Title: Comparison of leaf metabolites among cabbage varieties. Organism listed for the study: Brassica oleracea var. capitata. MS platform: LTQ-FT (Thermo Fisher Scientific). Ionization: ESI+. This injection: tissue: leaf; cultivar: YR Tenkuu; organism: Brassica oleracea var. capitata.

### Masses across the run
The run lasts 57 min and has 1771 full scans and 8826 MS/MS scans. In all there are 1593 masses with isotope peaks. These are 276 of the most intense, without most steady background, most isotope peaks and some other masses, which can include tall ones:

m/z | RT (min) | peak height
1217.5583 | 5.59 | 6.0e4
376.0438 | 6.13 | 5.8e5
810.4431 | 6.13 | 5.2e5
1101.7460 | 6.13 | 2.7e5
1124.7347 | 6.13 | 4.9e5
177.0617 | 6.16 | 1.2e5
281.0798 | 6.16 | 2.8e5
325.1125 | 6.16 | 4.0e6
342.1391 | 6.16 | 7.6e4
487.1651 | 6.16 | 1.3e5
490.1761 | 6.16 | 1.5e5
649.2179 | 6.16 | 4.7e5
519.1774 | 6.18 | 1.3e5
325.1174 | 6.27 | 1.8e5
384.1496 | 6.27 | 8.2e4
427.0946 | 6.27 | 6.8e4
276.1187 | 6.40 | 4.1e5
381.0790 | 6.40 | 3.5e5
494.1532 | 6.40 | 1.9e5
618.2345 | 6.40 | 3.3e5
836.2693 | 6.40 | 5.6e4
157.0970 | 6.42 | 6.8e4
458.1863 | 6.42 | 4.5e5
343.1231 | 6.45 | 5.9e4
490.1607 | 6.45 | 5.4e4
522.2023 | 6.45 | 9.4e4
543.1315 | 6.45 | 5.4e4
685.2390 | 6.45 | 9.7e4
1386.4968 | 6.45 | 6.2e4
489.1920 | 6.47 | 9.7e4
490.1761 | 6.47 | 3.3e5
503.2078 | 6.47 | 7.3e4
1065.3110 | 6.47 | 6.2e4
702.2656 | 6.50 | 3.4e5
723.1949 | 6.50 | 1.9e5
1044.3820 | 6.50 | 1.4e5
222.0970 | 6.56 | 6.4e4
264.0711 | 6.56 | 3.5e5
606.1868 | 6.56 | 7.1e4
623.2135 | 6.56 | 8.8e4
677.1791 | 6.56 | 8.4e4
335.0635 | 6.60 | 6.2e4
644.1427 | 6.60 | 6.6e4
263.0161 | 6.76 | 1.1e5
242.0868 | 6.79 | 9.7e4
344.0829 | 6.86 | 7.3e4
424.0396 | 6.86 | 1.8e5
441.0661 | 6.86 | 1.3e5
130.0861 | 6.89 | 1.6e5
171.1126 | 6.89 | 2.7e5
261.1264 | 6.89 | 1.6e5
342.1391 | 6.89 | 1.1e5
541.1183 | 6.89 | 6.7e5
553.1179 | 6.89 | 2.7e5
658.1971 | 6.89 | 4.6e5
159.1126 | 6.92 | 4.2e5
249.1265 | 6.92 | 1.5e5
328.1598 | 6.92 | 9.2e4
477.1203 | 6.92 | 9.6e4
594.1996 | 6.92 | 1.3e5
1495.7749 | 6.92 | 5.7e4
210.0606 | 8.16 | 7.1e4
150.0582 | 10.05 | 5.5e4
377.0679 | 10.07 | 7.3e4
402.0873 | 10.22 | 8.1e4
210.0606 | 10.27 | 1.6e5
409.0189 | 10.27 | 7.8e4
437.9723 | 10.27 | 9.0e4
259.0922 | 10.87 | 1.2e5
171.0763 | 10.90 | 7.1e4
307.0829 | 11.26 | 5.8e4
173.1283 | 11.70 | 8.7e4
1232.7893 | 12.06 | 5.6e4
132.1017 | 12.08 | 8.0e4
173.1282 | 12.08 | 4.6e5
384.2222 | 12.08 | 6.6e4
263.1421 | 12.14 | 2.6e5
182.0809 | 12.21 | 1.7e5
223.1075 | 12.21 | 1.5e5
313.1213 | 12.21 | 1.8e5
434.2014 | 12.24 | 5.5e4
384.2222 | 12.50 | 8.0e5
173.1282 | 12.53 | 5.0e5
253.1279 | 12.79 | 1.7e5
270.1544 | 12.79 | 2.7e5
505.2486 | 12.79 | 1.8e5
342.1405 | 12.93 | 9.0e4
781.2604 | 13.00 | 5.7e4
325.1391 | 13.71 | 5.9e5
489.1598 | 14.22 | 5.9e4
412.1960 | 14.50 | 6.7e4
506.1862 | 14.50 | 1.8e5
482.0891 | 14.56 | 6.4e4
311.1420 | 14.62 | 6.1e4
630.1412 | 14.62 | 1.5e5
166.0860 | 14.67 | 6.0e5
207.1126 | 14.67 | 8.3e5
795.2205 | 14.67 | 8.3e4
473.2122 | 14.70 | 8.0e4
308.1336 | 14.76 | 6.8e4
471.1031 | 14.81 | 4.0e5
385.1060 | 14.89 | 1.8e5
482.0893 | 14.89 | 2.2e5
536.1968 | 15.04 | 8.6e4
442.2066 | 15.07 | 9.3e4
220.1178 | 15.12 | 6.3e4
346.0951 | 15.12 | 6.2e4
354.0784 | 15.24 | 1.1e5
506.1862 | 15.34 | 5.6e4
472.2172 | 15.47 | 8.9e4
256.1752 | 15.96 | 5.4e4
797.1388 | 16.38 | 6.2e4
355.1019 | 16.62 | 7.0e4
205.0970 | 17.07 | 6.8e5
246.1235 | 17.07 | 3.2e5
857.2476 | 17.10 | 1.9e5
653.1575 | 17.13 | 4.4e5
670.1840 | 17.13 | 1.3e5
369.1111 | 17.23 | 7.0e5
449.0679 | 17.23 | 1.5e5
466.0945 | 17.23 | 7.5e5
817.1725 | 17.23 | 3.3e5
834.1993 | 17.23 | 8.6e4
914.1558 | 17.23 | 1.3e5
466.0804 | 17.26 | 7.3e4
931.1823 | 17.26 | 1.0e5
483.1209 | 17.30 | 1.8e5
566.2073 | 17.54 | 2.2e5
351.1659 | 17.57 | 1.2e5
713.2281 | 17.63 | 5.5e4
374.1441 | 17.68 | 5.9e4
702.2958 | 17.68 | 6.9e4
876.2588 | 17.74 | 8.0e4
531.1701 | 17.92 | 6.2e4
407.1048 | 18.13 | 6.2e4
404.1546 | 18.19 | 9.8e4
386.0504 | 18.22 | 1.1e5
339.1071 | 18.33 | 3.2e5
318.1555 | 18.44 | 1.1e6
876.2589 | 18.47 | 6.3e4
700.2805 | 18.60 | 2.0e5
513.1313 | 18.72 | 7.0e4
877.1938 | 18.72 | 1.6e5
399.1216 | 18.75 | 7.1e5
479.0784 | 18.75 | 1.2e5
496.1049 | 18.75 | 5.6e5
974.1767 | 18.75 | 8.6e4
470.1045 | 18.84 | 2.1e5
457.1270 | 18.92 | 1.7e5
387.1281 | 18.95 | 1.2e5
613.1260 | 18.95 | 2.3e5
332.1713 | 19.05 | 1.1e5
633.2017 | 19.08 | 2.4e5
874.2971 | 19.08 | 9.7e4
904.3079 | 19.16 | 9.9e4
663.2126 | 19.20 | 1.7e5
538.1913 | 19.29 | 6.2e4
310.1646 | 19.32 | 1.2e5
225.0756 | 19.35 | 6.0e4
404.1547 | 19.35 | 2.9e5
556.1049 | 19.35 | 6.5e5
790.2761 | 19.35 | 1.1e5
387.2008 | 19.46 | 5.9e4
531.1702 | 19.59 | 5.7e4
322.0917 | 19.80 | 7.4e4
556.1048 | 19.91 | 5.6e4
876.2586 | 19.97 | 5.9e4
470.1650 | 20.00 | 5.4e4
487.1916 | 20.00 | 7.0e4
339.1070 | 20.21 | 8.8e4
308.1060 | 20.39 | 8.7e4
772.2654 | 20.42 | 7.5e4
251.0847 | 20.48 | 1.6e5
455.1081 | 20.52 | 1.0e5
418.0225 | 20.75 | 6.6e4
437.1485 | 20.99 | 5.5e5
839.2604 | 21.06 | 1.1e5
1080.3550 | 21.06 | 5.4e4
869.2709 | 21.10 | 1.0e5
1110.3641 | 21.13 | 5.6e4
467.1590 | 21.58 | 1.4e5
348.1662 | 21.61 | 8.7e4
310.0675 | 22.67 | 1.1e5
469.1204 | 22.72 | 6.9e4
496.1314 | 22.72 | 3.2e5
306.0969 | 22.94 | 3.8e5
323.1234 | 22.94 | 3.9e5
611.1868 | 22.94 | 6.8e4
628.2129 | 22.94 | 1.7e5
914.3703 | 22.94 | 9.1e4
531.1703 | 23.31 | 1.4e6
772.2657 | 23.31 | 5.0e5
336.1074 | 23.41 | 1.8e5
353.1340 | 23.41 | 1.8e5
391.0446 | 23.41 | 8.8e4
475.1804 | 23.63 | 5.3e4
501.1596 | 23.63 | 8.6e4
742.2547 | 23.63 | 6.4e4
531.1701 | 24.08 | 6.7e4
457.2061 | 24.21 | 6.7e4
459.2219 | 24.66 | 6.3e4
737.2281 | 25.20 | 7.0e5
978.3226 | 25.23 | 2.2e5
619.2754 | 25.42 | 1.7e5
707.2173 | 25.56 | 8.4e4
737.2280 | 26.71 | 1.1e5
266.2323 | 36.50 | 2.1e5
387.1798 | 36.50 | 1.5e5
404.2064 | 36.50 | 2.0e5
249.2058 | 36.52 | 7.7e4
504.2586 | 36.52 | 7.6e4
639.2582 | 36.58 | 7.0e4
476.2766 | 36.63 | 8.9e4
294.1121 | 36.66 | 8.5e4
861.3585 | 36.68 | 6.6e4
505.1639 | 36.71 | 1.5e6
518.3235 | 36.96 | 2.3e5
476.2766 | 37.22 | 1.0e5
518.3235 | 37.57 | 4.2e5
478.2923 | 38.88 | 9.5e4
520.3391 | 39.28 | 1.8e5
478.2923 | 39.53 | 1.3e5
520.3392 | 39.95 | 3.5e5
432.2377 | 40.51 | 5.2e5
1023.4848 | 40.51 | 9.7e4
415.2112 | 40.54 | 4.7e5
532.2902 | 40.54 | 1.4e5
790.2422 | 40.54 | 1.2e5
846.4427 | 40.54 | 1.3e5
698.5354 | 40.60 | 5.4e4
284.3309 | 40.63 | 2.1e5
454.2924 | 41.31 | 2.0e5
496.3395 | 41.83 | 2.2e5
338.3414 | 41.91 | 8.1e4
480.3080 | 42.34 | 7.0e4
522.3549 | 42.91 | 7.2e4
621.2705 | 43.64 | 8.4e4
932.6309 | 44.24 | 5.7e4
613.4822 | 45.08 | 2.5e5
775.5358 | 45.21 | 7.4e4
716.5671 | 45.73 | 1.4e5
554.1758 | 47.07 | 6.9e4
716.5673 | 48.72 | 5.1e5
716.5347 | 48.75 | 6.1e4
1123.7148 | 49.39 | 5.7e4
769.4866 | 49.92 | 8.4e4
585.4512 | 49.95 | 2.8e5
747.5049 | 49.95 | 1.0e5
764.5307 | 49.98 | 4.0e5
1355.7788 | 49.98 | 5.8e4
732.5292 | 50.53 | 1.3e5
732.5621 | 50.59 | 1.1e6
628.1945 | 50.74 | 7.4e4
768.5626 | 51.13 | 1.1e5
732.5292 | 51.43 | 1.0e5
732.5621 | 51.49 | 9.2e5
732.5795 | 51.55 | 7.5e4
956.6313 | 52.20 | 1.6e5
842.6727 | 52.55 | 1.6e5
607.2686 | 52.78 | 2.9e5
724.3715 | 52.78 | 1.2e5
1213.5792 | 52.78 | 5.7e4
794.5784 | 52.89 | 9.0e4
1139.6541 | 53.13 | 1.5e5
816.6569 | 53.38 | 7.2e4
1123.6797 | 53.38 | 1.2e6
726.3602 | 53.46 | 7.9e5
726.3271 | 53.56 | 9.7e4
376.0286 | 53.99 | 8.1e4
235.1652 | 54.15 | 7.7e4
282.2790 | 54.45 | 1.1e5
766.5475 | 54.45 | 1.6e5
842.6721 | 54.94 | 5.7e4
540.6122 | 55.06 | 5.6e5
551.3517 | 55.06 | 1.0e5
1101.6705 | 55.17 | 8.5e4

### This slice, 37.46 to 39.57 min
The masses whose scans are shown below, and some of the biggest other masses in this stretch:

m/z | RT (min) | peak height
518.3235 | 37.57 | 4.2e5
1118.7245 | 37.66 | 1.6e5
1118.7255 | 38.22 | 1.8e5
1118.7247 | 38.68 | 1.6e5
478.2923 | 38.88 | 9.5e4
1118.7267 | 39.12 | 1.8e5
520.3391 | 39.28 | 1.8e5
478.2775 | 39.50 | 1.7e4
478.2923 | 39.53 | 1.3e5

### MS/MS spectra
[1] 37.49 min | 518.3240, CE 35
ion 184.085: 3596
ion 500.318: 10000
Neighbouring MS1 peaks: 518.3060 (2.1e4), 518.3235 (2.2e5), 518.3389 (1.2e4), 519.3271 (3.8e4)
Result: Tentative composition C26H49NO7P+. A better scan would help confirm this.
Peaks: 500.318 = C26H47NO6P+

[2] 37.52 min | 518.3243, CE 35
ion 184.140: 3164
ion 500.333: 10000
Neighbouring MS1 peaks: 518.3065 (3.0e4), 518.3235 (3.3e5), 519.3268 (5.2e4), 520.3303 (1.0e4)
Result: Tentative composition C26H49NO7P+. A better scan would help confirm this. Much of the strong signal is not assigned to this ion.

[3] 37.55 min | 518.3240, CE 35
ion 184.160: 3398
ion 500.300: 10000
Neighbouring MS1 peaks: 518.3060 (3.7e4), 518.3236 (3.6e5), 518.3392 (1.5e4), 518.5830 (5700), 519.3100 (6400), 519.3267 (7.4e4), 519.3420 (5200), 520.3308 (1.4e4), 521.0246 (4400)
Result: Tentative composition C26H49NO7P+. A better scan would help confirm this. Much of the strong signal is not assigned to this ion.

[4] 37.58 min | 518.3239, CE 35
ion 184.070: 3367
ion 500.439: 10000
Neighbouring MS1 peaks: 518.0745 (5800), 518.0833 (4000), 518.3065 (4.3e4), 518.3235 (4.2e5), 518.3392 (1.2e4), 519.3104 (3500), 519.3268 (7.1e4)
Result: Tentative composition C26H49NO7P+. A better scan would help confirm this. Much of the strong signal is not assigned to this ion.

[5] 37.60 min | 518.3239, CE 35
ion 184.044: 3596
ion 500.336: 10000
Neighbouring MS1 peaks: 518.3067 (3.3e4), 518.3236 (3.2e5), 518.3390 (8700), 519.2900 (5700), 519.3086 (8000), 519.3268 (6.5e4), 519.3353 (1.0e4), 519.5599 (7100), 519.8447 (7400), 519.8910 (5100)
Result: Composition C26H49NO7P+; not identified further. A better scan would help confirm this. Much of the strong signal is not assigned to this ion.

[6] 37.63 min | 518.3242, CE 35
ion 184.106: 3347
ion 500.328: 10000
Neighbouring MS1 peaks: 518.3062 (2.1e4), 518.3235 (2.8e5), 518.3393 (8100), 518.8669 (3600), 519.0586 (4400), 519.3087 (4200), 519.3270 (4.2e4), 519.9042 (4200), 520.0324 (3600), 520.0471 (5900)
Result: Tentative composition C26H49NO7P+. A better scan would help confirm this. Much of the strong signal is not assigned to this ion.

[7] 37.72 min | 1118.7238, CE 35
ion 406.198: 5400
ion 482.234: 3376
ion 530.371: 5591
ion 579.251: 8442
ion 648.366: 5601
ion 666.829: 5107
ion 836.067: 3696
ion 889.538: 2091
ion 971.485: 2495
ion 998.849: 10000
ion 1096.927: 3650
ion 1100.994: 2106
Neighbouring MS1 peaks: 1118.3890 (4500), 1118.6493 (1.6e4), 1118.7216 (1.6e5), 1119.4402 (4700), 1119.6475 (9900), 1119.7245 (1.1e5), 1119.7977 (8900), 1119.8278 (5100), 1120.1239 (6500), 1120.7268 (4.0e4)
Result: Tentative composition C60H96N9O11+. Another ion of the same compound would help confirm this. Much of the strong signal is not assigned to this ion.

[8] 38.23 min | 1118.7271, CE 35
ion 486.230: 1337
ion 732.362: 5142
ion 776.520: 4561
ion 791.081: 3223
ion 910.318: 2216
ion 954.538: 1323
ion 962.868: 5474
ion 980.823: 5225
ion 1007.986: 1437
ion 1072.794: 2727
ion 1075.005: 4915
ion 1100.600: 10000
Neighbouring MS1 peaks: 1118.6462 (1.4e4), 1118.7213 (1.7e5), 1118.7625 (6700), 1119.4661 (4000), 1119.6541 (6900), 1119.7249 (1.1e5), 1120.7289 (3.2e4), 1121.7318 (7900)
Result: Tentative composition C60H96N9O11+. Another ion of the same compound would help confirm this. Much of the strong signal is not assigned to this ion.

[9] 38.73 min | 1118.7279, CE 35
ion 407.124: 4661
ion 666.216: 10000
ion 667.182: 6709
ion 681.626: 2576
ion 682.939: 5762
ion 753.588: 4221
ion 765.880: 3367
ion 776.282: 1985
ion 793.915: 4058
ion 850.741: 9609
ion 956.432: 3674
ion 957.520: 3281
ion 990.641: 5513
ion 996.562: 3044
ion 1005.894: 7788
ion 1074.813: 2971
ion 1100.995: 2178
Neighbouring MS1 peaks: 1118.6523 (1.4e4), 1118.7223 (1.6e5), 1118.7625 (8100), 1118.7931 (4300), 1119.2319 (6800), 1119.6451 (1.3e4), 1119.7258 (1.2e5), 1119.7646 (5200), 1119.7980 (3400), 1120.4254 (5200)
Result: Tentative composition C60H96N9O11+. Another ion of the same compound would help confirm this. Much of the strong signal is not assigned to this ion.

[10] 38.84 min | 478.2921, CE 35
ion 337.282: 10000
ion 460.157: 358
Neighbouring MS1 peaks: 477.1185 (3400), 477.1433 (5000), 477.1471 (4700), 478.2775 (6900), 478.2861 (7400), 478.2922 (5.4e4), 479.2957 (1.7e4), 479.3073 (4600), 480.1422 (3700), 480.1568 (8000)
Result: Tentative composition C23H45NO7P+. A better scan would help confirm this.

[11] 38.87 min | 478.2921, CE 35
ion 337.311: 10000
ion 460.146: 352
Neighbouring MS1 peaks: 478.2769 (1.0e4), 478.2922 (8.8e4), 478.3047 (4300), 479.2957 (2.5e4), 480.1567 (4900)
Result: Tentative composition C23H45NO7P+. A better scan would help confirm this.
Peaks: 337.311 = C22H41O2+

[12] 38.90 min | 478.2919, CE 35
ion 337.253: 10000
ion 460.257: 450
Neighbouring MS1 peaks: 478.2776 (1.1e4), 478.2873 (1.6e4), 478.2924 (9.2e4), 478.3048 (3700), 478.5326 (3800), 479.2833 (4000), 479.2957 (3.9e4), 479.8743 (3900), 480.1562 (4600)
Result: Tentatively the lipid LPE 18:2 (C23H44NO7P, [M+H]+). A better scan would help confirm this.

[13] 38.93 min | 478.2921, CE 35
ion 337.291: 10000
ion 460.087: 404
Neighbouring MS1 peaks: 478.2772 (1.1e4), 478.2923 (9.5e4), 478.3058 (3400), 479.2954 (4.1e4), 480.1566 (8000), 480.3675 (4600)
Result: Tentatively the lipid LPE 18:2 (C23H44NO7P, [M+H]+). A better scan would help confirm this.

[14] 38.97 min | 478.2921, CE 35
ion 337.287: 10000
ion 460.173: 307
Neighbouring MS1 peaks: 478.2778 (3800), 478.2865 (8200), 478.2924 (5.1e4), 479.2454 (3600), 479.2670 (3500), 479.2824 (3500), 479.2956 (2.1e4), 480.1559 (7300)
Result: Tentative composition C23H45NO7P+. A better scan would help confirm this.
Peaks: 337.287 = C18H42O3P+

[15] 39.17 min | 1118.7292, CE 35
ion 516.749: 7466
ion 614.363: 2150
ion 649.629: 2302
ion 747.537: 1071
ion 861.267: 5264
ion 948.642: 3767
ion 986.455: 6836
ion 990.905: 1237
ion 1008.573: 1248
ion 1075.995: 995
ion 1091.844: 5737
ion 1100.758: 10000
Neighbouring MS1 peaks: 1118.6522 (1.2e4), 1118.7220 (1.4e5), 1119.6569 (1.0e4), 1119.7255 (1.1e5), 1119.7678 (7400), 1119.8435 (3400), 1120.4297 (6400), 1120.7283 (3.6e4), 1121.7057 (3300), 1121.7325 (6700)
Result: Tentative composition C60H96N9O11+. Another ion of the same compound would help confirm this. Much of the strong signal is not assigned to this ion.

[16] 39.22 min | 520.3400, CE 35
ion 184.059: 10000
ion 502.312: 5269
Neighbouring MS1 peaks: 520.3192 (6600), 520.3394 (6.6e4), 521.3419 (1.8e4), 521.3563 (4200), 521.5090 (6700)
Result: Tentatively the lipid LPC 18:2 (C26H50NO7P, [M+H]+). A better scan would help confirm this.
Peaks: 184.059 = C8H10NO4+

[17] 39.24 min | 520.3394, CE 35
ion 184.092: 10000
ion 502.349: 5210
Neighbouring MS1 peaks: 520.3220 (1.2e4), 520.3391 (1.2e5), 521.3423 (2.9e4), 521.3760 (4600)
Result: Tentative composition C26H51NO7P+. A better scan would help confirm this. Much of the strong signal is not assigned to this ion.

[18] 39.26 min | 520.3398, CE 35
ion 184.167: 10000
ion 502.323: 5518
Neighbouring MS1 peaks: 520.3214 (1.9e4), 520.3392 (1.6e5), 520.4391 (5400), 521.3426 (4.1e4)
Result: Tentative composition C26H51NO7P+. A better scan would help confirm this. Much of the strong signal is not assigned to this ion.

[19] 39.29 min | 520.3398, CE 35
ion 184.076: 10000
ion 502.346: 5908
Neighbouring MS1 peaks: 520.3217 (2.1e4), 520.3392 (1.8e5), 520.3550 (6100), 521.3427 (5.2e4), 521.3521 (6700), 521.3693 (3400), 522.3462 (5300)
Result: Likely the lipid LPC 18:2 (C26H50NO7P, [M+H]+).
Peaks: 184.076 = C12H10NO+

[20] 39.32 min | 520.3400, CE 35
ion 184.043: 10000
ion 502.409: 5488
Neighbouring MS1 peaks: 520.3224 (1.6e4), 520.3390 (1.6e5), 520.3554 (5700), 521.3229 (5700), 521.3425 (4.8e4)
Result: Tentative composition C26H51NO7P+. A better scan would help confirm this.

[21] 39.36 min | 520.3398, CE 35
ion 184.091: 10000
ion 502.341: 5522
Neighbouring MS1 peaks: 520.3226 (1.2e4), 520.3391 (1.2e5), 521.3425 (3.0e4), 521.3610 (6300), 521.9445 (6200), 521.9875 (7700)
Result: Tentative composition C26H51NO7P+. A better scan would help confirm this. Much of the strong signal is not assigned to this ion.

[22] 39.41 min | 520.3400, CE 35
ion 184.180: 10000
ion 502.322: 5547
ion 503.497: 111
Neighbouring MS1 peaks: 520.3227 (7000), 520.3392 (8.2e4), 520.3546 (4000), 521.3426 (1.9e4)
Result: Tentative composition C26H51NO7P+. A better scan would help confirm this. Much of the strong signal is not assigned to this ion.

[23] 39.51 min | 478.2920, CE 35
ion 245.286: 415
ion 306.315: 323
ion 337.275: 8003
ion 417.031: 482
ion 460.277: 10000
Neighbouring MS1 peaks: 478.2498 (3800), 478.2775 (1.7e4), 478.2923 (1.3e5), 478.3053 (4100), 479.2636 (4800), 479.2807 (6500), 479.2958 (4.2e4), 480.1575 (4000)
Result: Tentative composition C23H45NO7P+.

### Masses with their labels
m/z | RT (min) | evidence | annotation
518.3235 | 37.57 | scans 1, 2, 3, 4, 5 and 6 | tentatively C26H49NO7P+
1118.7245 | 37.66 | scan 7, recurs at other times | tentatively C60H96N9O11+ (the spectrum may be mixed) (perhaps background, or a peak's tail)
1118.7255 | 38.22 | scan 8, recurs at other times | tentatively C60H96N9O11+ (the spectrum may be mixed) (perhaps background, or a peak's tail)
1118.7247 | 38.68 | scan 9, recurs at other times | tentatively C60H96N9O11+ (the spectrum may be mixed) (perhaps background, or a peak's tail)
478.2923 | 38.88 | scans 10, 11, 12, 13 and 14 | tentatively LPE 18:2, C23H44NO7P [M+H]+
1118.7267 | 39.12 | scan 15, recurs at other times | tentatively C60H96N9O11+ (the spectrum may be mixed) (perhaps background, or a peak's tail)
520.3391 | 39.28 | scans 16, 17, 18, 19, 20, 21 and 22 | likely LPC 18:2, C26H50NO7P [M+H]+
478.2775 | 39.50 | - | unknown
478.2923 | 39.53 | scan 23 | tentatively C23H45NO7P+